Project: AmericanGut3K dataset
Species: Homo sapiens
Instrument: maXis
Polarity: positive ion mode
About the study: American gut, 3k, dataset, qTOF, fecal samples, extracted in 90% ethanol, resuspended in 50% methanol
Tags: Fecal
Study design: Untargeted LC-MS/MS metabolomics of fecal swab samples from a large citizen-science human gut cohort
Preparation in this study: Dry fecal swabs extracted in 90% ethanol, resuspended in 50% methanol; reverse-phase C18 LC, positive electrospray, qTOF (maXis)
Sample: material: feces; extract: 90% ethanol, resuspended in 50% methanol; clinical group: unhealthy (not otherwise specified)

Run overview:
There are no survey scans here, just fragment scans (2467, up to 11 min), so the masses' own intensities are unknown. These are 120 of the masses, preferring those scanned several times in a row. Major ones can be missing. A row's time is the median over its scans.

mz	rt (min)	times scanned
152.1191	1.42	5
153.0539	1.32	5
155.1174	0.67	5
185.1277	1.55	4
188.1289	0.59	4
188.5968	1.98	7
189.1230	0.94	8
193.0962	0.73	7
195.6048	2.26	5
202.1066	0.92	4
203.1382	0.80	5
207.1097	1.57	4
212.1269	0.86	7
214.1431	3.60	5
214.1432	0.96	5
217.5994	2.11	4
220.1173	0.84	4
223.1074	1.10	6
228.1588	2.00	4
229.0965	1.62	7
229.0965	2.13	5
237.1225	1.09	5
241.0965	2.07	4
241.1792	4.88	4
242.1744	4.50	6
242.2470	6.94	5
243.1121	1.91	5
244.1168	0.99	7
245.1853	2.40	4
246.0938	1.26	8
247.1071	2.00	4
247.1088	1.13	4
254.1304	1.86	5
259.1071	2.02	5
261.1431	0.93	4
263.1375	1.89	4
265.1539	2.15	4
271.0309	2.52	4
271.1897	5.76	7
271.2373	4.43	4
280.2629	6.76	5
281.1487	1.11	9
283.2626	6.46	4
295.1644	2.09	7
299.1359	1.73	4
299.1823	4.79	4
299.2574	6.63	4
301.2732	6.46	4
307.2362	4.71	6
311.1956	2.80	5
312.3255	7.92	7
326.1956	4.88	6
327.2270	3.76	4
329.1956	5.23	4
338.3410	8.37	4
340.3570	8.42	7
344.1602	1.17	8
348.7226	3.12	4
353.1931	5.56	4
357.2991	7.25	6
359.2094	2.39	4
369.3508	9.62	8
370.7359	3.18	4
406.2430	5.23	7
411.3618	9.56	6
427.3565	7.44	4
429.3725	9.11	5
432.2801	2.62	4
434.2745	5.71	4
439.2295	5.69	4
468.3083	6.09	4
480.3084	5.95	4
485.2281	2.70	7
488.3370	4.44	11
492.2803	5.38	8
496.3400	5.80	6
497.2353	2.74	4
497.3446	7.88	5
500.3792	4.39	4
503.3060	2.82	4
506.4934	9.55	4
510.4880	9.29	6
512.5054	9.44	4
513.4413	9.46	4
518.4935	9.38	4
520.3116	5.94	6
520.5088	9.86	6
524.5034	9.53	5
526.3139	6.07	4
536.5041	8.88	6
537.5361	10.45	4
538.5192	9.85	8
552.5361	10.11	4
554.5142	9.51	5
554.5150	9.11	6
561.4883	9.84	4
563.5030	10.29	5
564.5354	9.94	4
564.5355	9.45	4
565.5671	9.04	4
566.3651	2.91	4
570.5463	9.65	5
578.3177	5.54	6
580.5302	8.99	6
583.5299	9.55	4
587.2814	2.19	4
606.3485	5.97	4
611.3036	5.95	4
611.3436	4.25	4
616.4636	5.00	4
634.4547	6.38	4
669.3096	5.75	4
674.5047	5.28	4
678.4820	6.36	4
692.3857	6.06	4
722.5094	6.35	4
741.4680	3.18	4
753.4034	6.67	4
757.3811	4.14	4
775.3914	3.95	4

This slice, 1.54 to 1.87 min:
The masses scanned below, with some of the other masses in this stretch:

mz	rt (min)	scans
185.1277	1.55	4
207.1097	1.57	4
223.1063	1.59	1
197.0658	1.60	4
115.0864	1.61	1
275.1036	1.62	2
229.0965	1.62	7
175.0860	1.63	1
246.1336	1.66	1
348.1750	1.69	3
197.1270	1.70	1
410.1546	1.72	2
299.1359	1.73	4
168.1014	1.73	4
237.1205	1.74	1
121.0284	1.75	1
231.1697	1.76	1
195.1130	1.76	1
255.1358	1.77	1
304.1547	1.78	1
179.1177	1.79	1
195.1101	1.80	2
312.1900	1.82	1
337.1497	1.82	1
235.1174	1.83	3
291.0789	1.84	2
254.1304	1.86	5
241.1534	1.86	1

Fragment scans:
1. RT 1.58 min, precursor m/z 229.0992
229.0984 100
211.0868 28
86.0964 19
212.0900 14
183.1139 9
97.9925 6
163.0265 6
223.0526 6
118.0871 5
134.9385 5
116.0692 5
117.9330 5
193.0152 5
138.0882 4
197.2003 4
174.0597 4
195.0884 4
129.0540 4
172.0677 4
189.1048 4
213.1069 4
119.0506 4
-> By mass alone: 86.0964 C5H12N+. Possible markers: 86.0964 (leucine or isoleucine immonium). No formula scored well. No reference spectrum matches.

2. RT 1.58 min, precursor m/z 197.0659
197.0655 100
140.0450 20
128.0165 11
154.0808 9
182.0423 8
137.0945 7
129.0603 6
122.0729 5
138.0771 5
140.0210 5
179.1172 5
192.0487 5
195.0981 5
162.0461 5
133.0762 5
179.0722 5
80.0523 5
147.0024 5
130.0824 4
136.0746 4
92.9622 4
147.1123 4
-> The ion is C7H9N4O3+. This scan alone may not settle the call.

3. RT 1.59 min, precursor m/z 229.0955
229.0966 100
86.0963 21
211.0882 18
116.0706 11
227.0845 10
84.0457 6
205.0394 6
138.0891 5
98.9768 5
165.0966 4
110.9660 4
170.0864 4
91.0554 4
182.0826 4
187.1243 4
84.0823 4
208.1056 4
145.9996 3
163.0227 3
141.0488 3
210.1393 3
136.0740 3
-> Ion formula probably C13H13N2O2+. This scan alone may not settle the call.

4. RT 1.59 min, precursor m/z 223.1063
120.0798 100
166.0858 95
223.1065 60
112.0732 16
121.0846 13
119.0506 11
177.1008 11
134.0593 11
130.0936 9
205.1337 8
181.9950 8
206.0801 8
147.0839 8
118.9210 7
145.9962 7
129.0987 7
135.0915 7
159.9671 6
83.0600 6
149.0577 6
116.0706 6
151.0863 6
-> Likely Glycyl-phenylalanine, NCC(=O)NC(Cc1ccccc1)C(=O)O or a close isomer (C11H14N2O3, [M+H]+). Confidence 0.86. Class: Carboxylic acids and derivatives.
Peaks: 223.1065 = precursor; 206.0801 = C11H12NO3+; 177.1008 = C10H13N2O+; 166.0858 = C9H12NO2+; 151.0863 = C8H11N2O+; 135.0915 = C8H11N2+; 134.0593 = C8H8NO+; 120.0798 = C8H10N+; 116.0706 = C5H10NO2+; 83.0600 = C4H7N2+

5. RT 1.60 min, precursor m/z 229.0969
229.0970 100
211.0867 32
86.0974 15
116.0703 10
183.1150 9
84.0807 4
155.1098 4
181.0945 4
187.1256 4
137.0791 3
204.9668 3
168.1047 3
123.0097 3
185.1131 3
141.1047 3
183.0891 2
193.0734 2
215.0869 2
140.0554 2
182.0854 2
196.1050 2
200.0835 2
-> Ion C13H13N2O2+, likely [M+H]+ of C13H12N2O2; structure open.

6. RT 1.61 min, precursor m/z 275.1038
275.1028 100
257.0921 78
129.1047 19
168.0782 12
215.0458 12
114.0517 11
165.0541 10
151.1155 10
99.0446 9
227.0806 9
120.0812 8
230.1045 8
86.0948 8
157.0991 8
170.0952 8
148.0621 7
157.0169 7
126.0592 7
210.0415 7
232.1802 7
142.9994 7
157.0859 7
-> Precursor loses H2O to 257.0921. By mass alone: 170.0952 C12H12N+, 157.0859 C8H13O3+, 120.0812 C8H10N+, 99.0446 C5H7O2+. No formula scored well. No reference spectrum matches.

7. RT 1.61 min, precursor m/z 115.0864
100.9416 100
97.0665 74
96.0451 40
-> Ion C5H11N2O+, likely [M+H]+ of C5H10N2O; structure open.

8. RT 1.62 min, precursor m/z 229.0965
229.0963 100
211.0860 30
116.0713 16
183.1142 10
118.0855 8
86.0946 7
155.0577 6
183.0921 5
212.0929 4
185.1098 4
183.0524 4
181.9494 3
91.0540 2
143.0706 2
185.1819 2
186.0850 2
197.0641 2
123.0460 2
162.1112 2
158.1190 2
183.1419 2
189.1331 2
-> Ion formula probably C13H13N2O2+.

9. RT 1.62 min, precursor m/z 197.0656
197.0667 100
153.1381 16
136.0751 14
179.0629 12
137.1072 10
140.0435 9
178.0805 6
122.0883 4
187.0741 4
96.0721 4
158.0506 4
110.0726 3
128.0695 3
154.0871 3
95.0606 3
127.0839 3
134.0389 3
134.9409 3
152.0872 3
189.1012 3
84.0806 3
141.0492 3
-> The ion is C7H9N4O3+. This scan alone may not settle the call.

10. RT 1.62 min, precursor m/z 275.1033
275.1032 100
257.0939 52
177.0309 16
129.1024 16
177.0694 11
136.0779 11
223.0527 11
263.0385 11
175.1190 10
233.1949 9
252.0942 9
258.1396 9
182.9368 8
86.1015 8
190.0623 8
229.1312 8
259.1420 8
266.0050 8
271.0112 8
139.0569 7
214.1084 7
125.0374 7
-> No formula scored well. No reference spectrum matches.

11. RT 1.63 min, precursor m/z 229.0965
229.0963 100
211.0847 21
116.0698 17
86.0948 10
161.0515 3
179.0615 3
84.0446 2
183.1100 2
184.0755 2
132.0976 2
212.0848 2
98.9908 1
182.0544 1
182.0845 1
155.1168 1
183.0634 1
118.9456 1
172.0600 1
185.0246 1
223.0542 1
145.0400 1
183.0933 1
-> Ion formula probably C13H13N2O2+.

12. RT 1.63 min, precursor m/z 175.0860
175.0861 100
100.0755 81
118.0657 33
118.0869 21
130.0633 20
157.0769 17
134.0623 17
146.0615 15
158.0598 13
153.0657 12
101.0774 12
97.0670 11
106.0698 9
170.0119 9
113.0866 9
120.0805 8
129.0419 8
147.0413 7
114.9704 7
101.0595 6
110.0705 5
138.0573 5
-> Ion C10H11N2O+, likely [M+H]+ of C10H10N2O; structure open.

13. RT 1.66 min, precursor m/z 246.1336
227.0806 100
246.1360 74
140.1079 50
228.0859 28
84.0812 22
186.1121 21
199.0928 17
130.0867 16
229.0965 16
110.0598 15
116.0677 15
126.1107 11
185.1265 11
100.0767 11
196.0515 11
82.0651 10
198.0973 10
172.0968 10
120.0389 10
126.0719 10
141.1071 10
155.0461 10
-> Precursor loses C2H4O2 to 186.1121, C6H10O4 to 100.0767, C6H10O5 to 84.0812. By mass alone: 172.0968 C8H14NO3+, 130.0867 C6H12NO2+, 110.0598 C6H8NO+, 84.0812 C5H10N+, 82.0651 C5H8N+. Possible markers: 84.0812 (lysine or pipecolate immonium). No formula scored well. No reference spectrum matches.

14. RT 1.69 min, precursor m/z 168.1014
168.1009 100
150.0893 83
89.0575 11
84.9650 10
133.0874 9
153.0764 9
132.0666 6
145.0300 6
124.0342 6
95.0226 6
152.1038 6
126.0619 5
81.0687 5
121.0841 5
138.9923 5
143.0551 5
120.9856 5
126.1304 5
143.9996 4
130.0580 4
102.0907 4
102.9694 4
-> Ion C9H14NO2+, likely [M+H]+ of C9H13NO2; structure open.

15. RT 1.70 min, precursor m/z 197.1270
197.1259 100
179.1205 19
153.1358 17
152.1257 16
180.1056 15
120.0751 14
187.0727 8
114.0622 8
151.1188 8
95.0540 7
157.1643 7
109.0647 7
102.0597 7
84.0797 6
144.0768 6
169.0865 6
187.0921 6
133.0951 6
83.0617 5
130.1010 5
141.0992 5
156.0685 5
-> Precursor loses CO2 to 153.1358. By mass alone: 109.0647 C7H9O+. No formula scored well. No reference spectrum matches.

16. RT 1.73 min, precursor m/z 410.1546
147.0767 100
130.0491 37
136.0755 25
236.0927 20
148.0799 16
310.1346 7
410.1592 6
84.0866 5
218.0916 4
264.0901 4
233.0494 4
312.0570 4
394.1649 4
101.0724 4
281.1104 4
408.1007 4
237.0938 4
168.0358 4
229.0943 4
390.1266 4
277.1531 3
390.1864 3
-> Ion formula probably C18H24N3O8+. Confidence 0.59. Class: Carboxylic acids and derivatives.
Peaks: 410.1592 = precursor; 236.0927 = C15H12N2O+•; 218.0916 = C11H12N3O2+; 147.0767 = C5H11N2O3+; 136.0755 = C8H10NO+; 130.0491 = C5H8NO3+

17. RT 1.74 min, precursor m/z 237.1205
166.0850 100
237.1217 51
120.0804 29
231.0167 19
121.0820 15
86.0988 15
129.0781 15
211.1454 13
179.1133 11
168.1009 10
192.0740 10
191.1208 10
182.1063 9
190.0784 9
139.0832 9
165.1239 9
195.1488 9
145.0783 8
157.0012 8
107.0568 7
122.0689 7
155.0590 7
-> Ion C10H18N2NaO3+, likely [M+Na]+ of C10H18N2O3; structure open. Another ion of the same compound would help confirm this. Confidence 0.82.
Peaks: 237.1217 = precursor; 168.1009 = C9H14NO2+; 166.0850 = C9H12NO2+; 165.1239 = C9H18NaO+; 139.0832 = C5H12N2NaO+; 120.0804 = C8H10N+; 107.0568 = C4H8N2Na+

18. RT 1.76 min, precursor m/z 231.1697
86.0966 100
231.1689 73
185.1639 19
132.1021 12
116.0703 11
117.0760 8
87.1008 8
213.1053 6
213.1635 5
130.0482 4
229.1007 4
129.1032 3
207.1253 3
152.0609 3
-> Ion C11H23N2O3+, likely [M+H]+ of C11H22N2O3; structure open. Confidence 0.92. Class: Carboxylic acids and derivatives. This scan alone may not settle the call.
Peaks: 231.1689 = precursor; 185.1639 = C10H21N2O+; 132.1021 = C6H14NO2+; 116.0703 = C5H10NO2+; 86.0966 = C5H12N+

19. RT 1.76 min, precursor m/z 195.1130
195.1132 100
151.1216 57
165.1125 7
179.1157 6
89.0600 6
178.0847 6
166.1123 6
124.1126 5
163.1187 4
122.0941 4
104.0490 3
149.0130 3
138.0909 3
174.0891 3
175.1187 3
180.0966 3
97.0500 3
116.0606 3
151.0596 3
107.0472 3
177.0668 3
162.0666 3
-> Ion formula probably C10H15N2O2+. Confidence 0.57.
Peaks: 195.1132 = precursor; 151.1216 = C9H15N2+; 138.0909 = C8H12NO+; 124.1126 = C8H14N+; 104.0490 = C7H6N+

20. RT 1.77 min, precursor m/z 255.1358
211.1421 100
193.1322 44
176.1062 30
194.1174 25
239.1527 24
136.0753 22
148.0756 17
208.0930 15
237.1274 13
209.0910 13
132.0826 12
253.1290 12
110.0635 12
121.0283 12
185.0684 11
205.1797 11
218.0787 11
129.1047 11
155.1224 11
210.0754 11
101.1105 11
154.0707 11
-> No formula scored well. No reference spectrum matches.

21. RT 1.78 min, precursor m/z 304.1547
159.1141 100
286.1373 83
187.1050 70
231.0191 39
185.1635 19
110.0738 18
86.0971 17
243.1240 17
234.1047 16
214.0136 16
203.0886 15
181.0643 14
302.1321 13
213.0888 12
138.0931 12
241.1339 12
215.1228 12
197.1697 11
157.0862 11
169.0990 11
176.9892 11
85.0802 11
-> Ion formula probably C17H22NO4+. This scan alone may not settle the call. Much of the strong signal is not assigned to this ion.

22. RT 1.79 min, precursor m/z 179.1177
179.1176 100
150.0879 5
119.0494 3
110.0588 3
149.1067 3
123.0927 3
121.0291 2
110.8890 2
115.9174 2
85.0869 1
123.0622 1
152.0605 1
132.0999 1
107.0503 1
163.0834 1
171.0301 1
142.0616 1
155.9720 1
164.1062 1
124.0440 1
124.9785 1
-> The ion is C10H15N2O+. This scan alone may not settle the call.

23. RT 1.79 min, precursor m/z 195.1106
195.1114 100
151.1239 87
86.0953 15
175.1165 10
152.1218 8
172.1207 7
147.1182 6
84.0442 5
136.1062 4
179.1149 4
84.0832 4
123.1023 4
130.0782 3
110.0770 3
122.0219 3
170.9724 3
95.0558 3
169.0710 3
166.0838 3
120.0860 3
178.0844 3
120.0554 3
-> By mass alone: 86.0953 C5H12N+, 84.0442 C4H6NO+. Possible markers: 86.0953 (leucine or isoleucine immonium). No formula scored well. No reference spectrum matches.

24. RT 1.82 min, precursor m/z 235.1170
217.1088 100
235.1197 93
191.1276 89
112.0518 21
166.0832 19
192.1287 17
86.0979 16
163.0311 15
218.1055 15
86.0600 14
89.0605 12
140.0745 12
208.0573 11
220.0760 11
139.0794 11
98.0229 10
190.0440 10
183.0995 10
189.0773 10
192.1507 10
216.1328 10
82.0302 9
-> Precursor loses CO2 to 191.1276. By mass alone: 98.0229 C4H4NO2+, 86.0600 C4H8NO+. No formula scored well. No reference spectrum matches.

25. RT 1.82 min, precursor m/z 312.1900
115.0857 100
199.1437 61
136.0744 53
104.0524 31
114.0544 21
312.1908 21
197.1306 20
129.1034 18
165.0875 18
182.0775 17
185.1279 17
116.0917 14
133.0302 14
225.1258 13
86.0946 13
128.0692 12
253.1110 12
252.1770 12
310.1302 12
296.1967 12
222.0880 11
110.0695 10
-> Tentatively Val-pro-pro, CC(C)C(N)C(=O)N1CCCC1C(=O)N1CCCC1C(=O)O or a related isomer (C15H25N3O4, [M+H]+). This scan alone may not settle the call. Confidence 0.58.
Peaks: 312.1908 = precursor; 225.1258 = C14H15N3+•; 222.0880 = C12H14O4+•; 199.1437 = C10H19N2O2+; 185.1279 = C9H17N2O2+; 165.0875 = C5H13N2O4+; 136.0744 = C8H10NO+; 128.0692 = C6H10NO2+; 115.0857 = C5H11N2O+; 114.0544 = C5H8NO2+

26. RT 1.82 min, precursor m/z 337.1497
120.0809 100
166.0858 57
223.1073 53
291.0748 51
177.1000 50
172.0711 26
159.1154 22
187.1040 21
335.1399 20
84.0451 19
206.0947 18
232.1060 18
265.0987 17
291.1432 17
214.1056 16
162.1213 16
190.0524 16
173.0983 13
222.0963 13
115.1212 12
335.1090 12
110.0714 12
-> Ion formula probably C15H21N4O5+. Confidence 0.59.
Chance of each structure for C15H20N4O5 [M+H]+: NCC(=O)NCC(=O)NCC(=O)NC(Cc1ccccc1)C(=O)O (in silico), p=0.05; Asn-Gly-Phe, NC(=O)CC(N)C(=O)NCC(=O)NC(Cc1ccccc1)C(=O)O, p=0.05; NCC(=O)NC(Cc1ccccc1)C(=O)NCC(=O)NCC(=O)O, p=0.04; Gly-Asn-Phe, NCC(=O)NC(CC(N)=O)C(=O)NC(Cc1ccccc1)C(=O)O, p=0.04; other, p=0.82
Peaks: 291.1432 = C14H19N4O3+; 223.1073 = C11H15N2O3+; 172.0711 = C6H10N3O3+; 166.0858 = C9H12NO2+; 159.1154 = C12H15+; 120.0809 = C8H10N+; 110.0714 = C5H8N3+; 84.0451 = C4H6NO+

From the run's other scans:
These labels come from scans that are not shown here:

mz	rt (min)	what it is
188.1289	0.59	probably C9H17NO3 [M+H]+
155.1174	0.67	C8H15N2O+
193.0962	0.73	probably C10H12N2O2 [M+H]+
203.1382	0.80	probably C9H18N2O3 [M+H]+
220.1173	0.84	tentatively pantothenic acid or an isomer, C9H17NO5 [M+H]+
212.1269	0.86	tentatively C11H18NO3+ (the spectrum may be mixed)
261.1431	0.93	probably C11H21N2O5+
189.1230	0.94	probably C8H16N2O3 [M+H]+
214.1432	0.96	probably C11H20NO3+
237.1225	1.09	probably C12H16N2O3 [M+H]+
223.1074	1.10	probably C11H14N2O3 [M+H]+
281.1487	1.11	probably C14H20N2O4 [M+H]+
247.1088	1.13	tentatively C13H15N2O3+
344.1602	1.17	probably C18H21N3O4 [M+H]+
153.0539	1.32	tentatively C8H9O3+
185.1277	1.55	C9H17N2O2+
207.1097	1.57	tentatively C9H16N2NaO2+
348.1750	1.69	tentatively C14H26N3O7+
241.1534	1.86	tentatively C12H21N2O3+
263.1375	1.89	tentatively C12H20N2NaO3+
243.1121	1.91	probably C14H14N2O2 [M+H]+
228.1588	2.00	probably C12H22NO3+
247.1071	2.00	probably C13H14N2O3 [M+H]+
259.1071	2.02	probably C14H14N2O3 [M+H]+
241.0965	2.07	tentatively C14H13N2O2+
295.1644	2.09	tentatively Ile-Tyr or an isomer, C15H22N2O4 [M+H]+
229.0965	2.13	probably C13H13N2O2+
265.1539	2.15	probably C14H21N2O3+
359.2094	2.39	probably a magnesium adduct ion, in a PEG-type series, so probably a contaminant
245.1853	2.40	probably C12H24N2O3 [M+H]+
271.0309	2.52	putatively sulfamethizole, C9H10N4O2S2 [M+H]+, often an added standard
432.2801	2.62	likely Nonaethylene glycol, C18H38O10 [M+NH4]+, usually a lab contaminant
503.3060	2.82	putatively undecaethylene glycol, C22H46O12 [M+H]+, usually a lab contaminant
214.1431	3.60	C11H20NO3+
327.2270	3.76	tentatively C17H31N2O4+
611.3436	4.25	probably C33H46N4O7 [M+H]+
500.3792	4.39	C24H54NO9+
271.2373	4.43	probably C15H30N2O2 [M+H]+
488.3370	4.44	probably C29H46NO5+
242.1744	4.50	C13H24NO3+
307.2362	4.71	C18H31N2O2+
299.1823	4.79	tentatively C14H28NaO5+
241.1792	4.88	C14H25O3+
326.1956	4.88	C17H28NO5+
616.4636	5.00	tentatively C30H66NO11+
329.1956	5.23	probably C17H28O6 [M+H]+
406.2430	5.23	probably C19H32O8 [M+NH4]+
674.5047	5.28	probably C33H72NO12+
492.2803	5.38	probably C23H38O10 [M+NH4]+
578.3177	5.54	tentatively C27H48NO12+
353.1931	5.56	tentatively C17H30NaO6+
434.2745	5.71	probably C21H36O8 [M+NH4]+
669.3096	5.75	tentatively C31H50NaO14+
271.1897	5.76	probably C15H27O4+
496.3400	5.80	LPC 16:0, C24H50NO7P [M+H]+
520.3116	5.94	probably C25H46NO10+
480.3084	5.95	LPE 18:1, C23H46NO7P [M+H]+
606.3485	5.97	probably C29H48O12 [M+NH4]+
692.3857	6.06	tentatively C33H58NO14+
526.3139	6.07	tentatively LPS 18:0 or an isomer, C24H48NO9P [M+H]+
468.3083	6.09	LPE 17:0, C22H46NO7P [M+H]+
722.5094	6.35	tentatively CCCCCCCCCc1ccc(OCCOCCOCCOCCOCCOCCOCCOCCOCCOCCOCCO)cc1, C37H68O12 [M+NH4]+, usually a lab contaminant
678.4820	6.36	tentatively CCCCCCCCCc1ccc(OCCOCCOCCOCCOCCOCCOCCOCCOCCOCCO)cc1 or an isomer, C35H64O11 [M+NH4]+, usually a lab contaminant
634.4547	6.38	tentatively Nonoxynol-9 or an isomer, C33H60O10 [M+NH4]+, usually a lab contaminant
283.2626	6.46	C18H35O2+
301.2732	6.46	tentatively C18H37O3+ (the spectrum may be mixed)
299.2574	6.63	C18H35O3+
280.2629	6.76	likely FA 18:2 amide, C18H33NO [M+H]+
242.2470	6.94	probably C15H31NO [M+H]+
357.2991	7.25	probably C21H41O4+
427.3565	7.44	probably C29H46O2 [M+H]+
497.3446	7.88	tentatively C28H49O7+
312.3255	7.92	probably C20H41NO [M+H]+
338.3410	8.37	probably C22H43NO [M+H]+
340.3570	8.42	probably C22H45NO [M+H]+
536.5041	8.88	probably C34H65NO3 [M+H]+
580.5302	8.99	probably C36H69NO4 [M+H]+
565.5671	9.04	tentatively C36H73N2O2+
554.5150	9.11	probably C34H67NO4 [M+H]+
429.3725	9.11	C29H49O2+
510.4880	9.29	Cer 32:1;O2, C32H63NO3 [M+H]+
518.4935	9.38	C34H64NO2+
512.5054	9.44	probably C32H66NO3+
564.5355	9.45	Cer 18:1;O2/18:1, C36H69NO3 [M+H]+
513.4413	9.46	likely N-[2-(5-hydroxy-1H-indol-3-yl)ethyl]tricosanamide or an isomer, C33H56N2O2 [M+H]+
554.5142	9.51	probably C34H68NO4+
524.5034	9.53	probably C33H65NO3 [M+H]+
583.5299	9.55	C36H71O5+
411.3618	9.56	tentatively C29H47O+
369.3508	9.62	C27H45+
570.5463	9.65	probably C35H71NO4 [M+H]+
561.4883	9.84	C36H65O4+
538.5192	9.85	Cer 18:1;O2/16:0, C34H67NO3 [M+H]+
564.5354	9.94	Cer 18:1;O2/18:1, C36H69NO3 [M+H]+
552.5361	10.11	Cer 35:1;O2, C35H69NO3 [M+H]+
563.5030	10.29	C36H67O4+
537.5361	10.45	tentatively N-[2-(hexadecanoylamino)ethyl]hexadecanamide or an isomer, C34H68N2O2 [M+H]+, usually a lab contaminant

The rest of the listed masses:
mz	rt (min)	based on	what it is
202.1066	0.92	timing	probably [M+H-H2O]+ of the molecule that gives 220.1173 (tentatively pantothenic acid or an isomer)
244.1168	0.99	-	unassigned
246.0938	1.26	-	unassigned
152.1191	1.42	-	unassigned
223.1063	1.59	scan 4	likely Glycyl-phenylalanine or an isomer, C11H14N2O3 [M+H]+
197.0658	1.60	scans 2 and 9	probably C7H9N4O3+
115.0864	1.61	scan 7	probably C5H10N2O [M+H]+
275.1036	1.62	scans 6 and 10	unassigned
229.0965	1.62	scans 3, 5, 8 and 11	probably C13H12N2O2 [M+H]+
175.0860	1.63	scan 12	probably C10H10N2O [M+H]+
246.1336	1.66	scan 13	unassigned
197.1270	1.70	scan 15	unassigned
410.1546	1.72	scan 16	tentatively C18H24N3O8+
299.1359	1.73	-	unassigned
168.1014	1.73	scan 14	probably C9H13NO2 [M+H]+
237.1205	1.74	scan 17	probably C10H18N2O3 [M+Na]+
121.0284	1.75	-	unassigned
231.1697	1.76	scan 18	probably C11H22N2O3 [M+H]+
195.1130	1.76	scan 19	tentatively C10H15N2O2+
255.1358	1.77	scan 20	unassigned
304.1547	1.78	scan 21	tentatively C17H22NO4+ (the spectrum may be mixed)
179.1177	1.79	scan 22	probably C10H15N2O+
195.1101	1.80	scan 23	unassigned
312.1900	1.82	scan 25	tentatively Val-pro-pro or an isomer, C15H25N3O4 [M+H]+
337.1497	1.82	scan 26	tentatively C15H21N4O5+
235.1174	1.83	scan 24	unassigned
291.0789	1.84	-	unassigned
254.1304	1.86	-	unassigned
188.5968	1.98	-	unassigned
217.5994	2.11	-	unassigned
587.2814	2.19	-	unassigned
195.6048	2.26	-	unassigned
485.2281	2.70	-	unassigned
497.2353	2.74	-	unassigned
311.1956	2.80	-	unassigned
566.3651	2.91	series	probably a PEG-type polymer or detergent, in a series 44.026 Da apart in neutral mass
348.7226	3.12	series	probably a PEG-type polymer or detergent, in a series 44.026 Da apart in neutral mass
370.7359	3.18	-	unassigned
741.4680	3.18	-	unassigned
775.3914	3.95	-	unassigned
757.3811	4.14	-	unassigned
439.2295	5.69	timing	probably [M+Na]+ of the molecule that gives 434.2745 (C21H36O8)
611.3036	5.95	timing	probably [M+Na]+ of the molecule that gives 606.3485 (C29H48O12)
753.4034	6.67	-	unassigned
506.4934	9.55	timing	probably [M+H-H2O]+ of the molecule that gives 524.5034 (C33H65NO3)
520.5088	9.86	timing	probably [M+H-H2O]+ of the molecule that gives 538.5192 (Cer 18:1;O2/16:0)

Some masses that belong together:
- At 0.84 min, 2 masses probably come from one molecule, tentatively pantothenic acid or an isomer (C9H17NO5): 220.1173 [M+H]+ and 202.1066 [M+H-H2O]+.
- At 5.71 min, 2 masses probably come from one molecule, C21H36O8: 434.2745 [M+NH4]+ and 439.2295 [M+Na]+.
- At 5.97 min, 2 masses probably come from one molecule, C29H48O12: 606.3485 [M+NH4]+ and 611.3036 [M+Na]+.
- At 9.53 min, 2 masses probably come from one molecule, C33H65NO3: 524.5034 [M+H]+ and 506.4934 [M+H-H2O]+.
- At 9.85 min, 2 masses probably come from one molecule, Cer 18:1;O2/16:0 (C34H67NO3): 538.5192 [M+H]+ and 520.5088 [M+H-H2O]+.